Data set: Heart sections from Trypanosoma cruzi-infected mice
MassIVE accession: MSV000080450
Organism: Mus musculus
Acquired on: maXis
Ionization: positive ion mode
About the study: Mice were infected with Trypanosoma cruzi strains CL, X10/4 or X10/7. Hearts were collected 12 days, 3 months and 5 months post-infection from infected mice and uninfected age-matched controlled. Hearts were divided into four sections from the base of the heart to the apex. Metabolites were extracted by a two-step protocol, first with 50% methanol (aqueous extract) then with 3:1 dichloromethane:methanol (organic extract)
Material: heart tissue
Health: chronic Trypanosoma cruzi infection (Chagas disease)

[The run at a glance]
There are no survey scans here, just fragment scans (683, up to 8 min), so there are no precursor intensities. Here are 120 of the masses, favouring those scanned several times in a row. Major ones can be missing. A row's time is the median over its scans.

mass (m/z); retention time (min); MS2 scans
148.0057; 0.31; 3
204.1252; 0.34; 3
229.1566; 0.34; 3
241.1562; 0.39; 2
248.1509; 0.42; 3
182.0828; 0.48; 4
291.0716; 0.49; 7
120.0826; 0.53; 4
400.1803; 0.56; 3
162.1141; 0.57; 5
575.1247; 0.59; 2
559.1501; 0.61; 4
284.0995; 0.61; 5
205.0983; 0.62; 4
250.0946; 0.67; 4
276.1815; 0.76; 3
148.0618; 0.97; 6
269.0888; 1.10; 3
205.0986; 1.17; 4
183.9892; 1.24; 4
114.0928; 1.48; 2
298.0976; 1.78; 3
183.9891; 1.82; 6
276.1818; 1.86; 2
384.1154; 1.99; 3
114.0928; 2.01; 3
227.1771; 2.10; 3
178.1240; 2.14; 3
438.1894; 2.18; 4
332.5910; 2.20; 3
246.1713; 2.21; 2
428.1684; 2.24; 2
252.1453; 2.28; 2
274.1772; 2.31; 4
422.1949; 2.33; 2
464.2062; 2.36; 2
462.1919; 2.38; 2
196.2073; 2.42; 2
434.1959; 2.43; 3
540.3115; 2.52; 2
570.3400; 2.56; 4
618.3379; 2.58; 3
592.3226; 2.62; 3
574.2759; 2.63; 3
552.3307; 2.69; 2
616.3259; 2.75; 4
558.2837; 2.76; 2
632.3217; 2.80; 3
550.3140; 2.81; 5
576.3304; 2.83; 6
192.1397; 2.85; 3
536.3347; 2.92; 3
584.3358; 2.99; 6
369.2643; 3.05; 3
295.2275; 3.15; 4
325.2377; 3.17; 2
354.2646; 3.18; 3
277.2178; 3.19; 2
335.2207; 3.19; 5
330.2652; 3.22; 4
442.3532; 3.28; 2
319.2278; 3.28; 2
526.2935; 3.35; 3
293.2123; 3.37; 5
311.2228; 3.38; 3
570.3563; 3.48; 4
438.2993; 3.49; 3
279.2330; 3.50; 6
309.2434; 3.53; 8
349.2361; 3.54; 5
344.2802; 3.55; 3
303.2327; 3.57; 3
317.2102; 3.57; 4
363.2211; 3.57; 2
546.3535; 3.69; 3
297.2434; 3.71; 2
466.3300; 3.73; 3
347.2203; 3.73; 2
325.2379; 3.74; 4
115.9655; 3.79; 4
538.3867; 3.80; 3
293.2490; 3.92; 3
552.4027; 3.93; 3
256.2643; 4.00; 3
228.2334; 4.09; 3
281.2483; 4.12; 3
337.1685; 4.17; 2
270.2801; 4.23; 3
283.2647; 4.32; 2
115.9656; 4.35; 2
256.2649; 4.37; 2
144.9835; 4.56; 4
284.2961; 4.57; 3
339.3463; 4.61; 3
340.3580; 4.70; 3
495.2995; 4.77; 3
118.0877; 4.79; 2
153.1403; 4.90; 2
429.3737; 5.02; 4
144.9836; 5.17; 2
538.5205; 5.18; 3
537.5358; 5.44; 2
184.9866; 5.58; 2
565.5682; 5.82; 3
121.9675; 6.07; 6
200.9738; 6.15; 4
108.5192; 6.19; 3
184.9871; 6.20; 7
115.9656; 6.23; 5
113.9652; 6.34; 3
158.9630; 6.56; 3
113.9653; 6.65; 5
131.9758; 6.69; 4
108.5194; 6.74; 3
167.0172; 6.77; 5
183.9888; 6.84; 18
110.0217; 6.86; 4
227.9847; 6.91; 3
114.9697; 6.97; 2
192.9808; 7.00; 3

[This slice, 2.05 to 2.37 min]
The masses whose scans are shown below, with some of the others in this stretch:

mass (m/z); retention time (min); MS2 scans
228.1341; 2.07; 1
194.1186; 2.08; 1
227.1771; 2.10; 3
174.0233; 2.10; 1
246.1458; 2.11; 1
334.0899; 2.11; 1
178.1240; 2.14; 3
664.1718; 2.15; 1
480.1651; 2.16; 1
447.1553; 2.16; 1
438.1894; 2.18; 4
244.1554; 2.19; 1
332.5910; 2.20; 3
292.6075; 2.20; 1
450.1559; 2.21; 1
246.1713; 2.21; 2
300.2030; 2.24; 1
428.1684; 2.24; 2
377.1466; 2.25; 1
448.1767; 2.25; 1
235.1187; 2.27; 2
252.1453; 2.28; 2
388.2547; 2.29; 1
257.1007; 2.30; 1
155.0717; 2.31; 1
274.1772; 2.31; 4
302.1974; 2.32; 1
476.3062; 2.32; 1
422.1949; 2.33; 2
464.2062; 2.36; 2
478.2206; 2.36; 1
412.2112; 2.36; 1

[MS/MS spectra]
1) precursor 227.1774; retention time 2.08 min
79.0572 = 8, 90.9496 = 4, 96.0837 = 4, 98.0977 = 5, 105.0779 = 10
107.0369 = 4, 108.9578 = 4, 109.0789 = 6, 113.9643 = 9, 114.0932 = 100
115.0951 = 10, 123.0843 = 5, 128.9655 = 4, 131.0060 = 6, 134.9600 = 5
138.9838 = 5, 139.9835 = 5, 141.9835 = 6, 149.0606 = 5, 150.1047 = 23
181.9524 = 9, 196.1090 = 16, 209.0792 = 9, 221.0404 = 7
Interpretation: Tentative composition C12H23N2O2+. This scan alone may not settle the call. Much of the strong signal is not assigned to this ion.

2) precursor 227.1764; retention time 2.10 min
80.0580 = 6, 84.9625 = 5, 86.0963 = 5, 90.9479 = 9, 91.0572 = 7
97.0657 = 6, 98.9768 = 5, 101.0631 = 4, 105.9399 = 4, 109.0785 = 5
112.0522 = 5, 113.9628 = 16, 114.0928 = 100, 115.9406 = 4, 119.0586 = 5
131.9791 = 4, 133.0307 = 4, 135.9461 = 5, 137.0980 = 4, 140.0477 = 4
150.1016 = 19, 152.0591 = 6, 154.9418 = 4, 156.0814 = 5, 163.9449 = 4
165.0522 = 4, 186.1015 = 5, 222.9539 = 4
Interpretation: Tentative composition C12H23N2O2+. This scan alone may not settle the call. Confidence 0.81.
Peaks:
  m/z 114.0928 C6H12NO+
  m/z 97.0657 C6H9O+
  m/z 86.0963 C5H12N+

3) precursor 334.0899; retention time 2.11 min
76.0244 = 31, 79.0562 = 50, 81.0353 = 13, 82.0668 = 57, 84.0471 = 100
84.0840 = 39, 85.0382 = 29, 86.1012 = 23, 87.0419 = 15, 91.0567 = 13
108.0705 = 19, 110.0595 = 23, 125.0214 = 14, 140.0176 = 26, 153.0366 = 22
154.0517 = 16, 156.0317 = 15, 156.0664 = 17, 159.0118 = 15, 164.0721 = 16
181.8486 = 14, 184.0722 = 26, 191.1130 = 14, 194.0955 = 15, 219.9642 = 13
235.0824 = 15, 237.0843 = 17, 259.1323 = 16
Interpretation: Low-mass fragments fit 85.0382 C3H5N2O+, 82.0668 C5H8N+. No confident formula. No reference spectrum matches.

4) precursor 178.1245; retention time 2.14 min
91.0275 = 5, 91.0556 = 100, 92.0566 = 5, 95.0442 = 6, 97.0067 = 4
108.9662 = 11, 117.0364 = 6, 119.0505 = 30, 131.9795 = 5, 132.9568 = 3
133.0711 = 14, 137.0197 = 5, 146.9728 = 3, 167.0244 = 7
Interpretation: Ion formula C11H16NO+; adduct and structure open. This scan alone may not settle the call. Confidence 0.96.
Peaks:
  m/z 119.0505 C8H7O+ loss of C3H9N
  m/z 91.0556 C7H7+ loss of C4H9NO
Possible structures for C11H16NO [M]+ (probability):
  trimethyl(phenacyl)azanium, C[N+](C)(C)CC(=O)c1ccccc1, p=17%
  (2-formylphenyl)methyl-trimethylazanium, C[N+](C)(C)Cc1ccccc1C=O, p=4%
  [(E)-2-(4-hydroxyphenyl)ethenyl]-trimethylazanium, C[N+](C)(C)C=Cc1ccc(O)cc1, p=4%
  other, p=75%

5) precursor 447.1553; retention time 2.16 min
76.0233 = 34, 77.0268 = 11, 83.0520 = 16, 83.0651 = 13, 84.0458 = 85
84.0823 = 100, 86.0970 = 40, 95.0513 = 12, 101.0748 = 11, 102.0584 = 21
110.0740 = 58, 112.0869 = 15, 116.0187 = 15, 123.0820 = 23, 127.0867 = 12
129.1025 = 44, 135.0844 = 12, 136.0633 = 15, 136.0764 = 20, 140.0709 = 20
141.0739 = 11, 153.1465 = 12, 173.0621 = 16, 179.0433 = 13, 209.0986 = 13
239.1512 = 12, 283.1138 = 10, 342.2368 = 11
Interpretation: Low-mass fragments fit 123.0820 C8H11O+, 86.0970 C5H12N+, 84.0823 C5H10N+, 84.0458 C4H6NO+. No confident formula. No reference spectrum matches.

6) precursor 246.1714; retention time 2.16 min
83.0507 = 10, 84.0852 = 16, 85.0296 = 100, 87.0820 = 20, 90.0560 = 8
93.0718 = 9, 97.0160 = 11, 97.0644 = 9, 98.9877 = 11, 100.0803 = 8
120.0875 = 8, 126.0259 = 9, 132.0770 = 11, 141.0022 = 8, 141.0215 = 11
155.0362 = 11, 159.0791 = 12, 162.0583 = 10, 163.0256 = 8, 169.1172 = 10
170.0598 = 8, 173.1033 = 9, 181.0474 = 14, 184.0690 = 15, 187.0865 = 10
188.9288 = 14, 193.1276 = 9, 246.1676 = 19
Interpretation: Tentative composition C12H24NO4+. Confidence 0.55.
Peaks:
  m/z 246.1676 precursor
  m/z 97.0644 C6H9O+
  m/z 90.0560 C3H8NO2+
  m/z 87.0820 C5H11O+
  m/z 85.0296 C4H5O2+
  m/z 83.0507 C5H7O+

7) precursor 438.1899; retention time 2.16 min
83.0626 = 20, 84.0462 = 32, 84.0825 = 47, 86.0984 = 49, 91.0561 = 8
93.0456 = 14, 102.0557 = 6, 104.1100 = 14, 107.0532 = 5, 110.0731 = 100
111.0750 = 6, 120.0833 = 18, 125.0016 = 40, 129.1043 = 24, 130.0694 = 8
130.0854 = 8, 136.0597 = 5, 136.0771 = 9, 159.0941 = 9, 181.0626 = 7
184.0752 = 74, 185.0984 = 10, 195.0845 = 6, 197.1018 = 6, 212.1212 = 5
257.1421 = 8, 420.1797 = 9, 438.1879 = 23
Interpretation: Tentatively the lipid LPC 10:3;O2 (C18H32NO9P, [M+H]+). Confidence 0.55.
Peaks:
  m/z 438.1879 precursor
  m/z 420.1797 C18H31NO8P+ loss of H2O
  m/z 197.1018 C7H17O6+
  m/z 195.0845 C7H15O6+
  m/z 181.0626 C6H14O4P+
  m/z 136.0771 C8H10NO+
  m/z 136.0597 C4H10NO4+
  m/z 130.0854 C6H12NO2+
  m/z 125.0016 C2H6O4P+
  m/z 102.0557 C4H8NO2+
  m/z 84.0825 C5H10N+

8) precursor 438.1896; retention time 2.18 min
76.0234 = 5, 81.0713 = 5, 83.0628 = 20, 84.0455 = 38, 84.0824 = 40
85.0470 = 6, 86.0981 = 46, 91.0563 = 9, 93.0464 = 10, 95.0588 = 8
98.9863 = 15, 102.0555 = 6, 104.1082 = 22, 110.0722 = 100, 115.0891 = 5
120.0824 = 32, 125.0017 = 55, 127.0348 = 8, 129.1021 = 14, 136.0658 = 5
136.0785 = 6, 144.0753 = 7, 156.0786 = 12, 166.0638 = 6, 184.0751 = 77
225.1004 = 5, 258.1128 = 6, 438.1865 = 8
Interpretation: Tentatively the lipid LPC 10:3;O2 (C18H32NO9P, [M+H]+). Confidence 0.56.
Peaks:
  m/z 438.1865 precursor
  m/z 156.0786 C4H15NO3P+
  m/z 120.0824 C8H10N+
  m/z 104.1082 C5H14NO+
  m/z 102.0555 C4H8NO2+
  m/z 86.0981 C5H12N+
  m/z 84.0824 C5H10N+
  m/z 84.0455 C4H6NO+
  m/z 81.0713 C6H9+

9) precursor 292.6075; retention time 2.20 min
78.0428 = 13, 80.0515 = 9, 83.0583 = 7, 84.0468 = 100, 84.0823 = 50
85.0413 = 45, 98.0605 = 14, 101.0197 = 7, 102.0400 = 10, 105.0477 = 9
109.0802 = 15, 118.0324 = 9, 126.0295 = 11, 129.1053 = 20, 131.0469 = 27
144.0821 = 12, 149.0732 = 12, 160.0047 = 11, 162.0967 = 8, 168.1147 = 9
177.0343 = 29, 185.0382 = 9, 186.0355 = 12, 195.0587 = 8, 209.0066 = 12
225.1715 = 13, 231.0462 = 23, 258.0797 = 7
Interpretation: Low-mass fragments fit 85.0413 C3H5N2O+, 84.0823 C5H10N+. No confident formula. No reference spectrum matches.

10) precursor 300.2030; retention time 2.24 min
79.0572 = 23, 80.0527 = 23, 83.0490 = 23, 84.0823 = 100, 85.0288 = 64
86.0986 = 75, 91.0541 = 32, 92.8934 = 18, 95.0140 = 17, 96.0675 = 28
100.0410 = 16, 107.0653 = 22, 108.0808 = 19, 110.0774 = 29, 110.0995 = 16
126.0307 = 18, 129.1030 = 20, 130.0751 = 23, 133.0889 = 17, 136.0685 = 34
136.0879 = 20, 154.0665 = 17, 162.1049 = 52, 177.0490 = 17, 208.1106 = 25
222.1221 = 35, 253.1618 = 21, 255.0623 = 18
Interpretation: Low-mass fragments fit 100.0410 C4H6NO2+, 85.0288 C4H5O2+, 84.0823 C5H10N+. No confident formula. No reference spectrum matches.

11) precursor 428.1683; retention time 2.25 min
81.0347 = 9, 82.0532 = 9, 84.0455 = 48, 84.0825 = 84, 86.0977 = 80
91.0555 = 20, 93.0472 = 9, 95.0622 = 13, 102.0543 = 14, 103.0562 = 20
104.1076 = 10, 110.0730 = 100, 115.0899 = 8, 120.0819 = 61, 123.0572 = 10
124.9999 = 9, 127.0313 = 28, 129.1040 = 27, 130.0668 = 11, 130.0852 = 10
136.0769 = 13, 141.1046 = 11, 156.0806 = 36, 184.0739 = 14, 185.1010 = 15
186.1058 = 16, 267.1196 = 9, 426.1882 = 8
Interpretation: Low-mass fragments fit 129.1040 C6H13N2O+, 104.1076 C5H14NO+, 102.0543 C4H8NO2+, 86.0977 C5H12N+, 84.0825 C5H10N+, 84.0455 C4H6NO+. No confident formula. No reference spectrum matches.

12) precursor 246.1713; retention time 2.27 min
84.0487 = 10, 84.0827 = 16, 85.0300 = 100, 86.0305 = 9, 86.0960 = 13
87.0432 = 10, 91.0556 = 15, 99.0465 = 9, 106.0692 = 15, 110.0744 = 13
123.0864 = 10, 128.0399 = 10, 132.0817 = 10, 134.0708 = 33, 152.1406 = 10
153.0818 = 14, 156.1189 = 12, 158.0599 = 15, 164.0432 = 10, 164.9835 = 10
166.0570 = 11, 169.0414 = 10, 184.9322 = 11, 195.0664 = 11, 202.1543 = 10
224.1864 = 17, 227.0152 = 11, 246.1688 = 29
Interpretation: Tentative composition C12H24NO4+.

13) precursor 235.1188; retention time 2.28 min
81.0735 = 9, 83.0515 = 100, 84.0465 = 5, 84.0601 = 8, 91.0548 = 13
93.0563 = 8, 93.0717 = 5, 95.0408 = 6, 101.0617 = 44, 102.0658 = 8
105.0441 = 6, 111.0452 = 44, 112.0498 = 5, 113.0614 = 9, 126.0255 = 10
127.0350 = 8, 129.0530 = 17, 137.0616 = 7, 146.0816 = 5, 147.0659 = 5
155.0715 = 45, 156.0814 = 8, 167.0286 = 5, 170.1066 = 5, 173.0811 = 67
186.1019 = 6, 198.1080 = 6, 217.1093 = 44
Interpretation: Tentative composition C10H19O6+. Confidence 0.88. Likely class: Fatty Acyls.
Peaks:
  m/z 217.1093 C10H17O5+ loss of H2O
  m/z 173.0811 C8H13O4+ loss of C2H6O2
  m/z 155.0715 C8H11O3+
  m/z 147.0659 C6H11O4+ loss of C4H8O2
  m/z 113.0614 C6H9O2+
  m/z 111.0452 C6H7O2+
  m/z 93.0563 C3H9O3+
  m/z 91.0548 C7H7+

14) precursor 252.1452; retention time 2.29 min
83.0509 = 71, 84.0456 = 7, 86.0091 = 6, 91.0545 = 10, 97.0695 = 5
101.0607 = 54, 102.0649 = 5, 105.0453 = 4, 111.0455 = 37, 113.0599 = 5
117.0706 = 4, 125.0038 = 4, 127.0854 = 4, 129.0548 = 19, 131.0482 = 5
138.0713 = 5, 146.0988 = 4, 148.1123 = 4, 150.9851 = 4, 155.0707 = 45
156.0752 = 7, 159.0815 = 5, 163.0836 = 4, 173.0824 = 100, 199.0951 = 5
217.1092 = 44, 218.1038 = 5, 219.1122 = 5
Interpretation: Tentatively 6-[2-(2-hydroxyethoxy)ethoxy]-6-oxohexanoic acid, O=C(O)CCCCC(=O)OCCOCCO (C10H18O6, [M+NH4]+). Confidence 0.59.
Peaks:
  m/z 218.1038 C9H16NO5+
  m/z 217.1092 C10H17O5+ loss of H2O + NH3
  m/z 199.0951 C10H15O4+ loss of 2 H2O + NH3
  m/z 173.0824 C8H13O4+
  m/z 155.0707 C8H11O3+
  m/z 131.0482 C9H7O+
  m/z 129.0548 C6H9O3+
  m/z 117.0706 C9H9+
  m/z 113.0599 C6H9O2+
  m/z 111.0455 C6H7O2+
  m/z 101.0607 C5H9O2+
  m/z 91.0545 C7H7+
Possible structures for C10H18O6 [M+NH4]+ (probability):
  6-[2-(2-hydroxyethoxy)ethoxy]-6-oxohexanoic acid, O=C(O)CCCCC(=O)OCCOCCO, p=59%
  bis(2-hydroxyethyl) hexanedioate, O=C(CCCCC(=O)OCCO)OCCO, p=15%
  other, p=26%

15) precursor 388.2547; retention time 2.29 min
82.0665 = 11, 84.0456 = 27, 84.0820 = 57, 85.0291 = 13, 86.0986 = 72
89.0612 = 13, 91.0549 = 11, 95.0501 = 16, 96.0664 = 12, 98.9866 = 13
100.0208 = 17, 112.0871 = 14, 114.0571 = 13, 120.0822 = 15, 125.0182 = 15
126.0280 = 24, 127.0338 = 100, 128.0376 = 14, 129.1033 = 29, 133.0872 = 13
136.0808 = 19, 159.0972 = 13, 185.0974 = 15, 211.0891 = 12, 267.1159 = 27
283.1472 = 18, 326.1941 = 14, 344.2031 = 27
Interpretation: Ion formula C16H38NO9+; adduct and structure open. This scan alone may not settle the call. Much of the strong signal is not assigned to this ion.

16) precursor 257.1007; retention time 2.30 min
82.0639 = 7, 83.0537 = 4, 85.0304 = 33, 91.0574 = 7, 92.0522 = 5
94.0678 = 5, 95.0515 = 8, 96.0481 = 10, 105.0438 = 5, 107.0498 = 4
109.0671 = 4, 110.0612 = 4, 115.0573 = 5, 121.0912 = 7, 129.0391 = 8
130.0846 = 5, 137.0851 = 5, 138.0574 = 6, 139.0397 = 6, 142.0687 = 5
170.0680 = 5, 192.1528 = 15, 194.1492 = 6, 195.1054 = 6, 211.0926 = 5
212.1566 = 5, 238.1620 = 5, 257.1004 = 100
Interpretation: Elutes with scan 14, and together they fit one molecule, C10H18O6, as [M+NH4]+ there and [M+Na]+ here. Without that clue: Tentative composition C11H14N4NaO2+. Another ion of the same compound would help confirm this.

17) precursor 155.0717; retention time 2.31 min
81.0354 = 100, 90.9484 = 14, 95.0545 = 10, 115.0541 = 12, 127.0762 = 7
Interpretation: Tentative composition C8H11O3+. This scan alone may not settle the call. Much of the strong signal is not assigned to this ion.

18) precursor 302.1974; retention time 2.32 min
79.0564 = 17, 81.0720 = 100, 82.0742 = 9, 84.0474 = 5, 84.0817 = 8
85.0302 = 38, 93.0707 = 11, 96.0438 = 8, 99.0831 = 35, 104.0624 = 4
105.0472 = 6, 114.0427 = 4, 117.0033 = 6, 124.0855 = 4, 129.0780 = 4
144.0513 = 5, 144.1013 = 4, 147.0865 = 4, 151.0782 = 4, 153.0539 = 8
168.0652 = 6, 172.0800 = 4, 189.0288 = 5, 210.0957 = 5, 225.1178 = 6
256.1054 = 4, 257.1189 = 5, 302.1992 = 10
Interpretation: Tentative composition C15H28NO5+. This scan alone may not settle the call. Much of the strong signal is not assigned to this ion.

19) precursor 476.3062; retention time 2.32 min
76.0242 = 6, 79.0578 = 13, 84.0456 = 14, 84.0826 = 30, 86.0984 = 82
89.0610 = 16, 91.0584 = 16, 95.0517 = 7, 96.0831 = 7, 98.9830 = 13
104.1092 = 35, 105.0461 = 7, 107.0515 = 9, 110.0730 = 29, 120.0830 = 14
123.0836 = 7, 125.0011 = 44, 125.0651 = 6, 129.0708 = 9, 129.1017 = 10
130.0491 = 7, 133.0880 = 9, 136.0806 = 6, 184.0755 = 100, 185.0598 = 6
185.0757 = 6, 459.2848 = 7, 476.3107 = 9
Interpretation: Low-mass fragments fit 129.0708 C10H9+, 89.0610 C4H9O2+, 84.0456 C4H6NO+. No confident formula. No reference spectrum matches.

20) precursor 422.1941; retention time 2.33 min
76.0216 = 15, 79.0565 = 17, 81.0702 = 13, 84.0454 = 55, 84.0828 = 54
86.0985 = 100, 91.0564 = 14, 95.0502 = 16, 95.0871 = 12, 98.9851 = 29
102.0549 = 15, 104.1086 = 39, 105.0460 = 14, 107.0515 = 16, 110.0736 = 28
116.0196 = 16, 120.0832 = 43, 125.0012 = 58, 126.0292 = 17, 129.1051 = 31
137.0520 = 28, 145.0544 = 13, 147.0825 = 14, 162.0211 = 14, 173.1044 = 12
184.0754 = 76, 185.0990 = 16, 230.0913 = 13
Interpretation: Low-mass fragments fit 104.1086 C5H14NO+, 102.0549 C4H8NO2+, 95.0871 C7H11+, 84.0454 C4H6NO+, 81.0702 C6H9+. No confident formula. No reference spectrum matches.

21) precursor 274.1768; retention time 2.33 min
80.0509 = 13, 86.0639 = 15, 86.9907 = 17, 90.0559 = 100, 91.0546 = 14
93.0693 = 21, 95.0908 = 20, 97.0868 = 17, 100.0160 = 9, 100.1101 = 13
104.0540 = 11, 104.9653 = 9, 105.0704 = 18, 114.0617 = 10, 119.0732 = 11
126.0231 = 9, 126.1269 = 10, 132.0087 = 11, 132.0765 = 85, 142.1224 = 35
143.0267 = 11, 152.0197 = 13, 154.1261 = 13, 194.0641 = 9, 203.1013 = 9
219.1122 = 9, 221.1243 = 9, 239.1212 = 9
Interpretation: Tentative composition C12H24N3O4+. Confidence 0.82. Likely class: Carboxylic acids and derivatives. This scan alone may not settle the call.
Peaks:
  m/z 203.1013 C8H15N2O4+ loss of C4H9N
  m/z 142.1224 C8H16NO+
  m/z 132.0765 C4H10N3O2+
  m/z 126.1269 C8H16N+
  m/z 105.0704 C8H9+
  m/z 93.0693 C7H9+
  m/z 91.0546 C7H7+
  m/z 90.0559 C3H8NO2+
  m/z 80.0509 C5H6N+

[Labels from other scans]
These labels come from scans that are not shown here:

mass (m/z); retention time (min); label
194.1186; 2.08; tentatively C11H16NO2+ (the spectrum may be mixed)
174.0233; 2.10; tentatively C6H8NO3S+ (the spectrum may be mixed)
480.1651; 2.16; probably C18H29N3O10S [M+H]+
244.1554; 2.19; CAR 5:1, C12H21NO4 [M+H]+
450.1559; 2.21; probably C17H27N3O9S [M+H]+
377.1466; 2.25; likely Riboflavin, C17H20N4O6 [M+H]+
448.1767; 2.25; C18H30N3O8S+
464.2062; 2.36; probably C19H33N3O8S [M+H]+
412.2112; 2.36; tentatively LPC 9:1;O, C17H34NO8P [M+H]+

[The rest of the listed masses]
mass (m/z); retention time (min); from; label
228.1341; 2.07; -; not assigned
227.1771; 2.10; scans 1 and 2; tentatively C12H23N2O2+ (the spectrum may be mixed)
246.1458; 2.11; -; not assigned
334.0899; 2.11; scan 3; not assigned
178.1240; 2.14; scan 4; probably C11H16NO+
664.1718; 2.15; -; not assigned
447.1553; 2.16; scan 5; not assigned
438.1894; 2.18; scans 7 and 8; tentatively LPC 10:3;O2, C18H32NO9P [M+H]+
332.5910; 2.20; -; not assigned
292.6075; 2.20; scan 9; not assigned
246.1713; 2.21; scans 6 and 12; tentatively C12H24NO4+
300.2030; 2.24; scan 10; not assigned
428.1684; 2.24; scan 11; not assigned
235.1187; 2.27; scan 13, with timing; probably [M+H]+ of the molecule that gives 252.1453 (C10H18O6), usually a lab contaminant
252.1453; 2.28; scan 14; tentatively 6-[2-(2-hydroxyethoxy)ethoxy]-6-oxohexanoic acid, C10H18O6 [M+NH4]+, usually a lab contaminant
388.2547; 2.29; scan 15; probably C16H38NO9+ (the spectrum may be mixed)
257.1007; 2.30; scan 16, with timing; tentatively C11H14N4NaO2+, though it may just be [M+Na]+ of the molecule that gives 252.1453 (C10H18O6), usually a lab contaminant
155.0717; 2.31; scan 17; tentatively C8H11O3+ (the spectrum may be mixed)
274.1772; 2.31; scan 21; tentatively C12H24N3O4+
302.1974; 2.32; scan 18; tentatively C15H28NO5+ (the spectrum may be mixed)
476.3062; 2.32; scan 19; not assigned
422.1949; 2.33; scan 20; not assigned
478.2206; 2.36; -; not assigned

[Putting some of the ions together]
- At 2.28 min, 2 masses probably come from one molecule, tentatively 6-[2-(2-hydroxyethoxy)ethoxy]-6-oxohexanoic acid (C10H18O6), usually a lab contaminant: 252.1453 [M+NH4]+ and 235.1187 [M+H]+.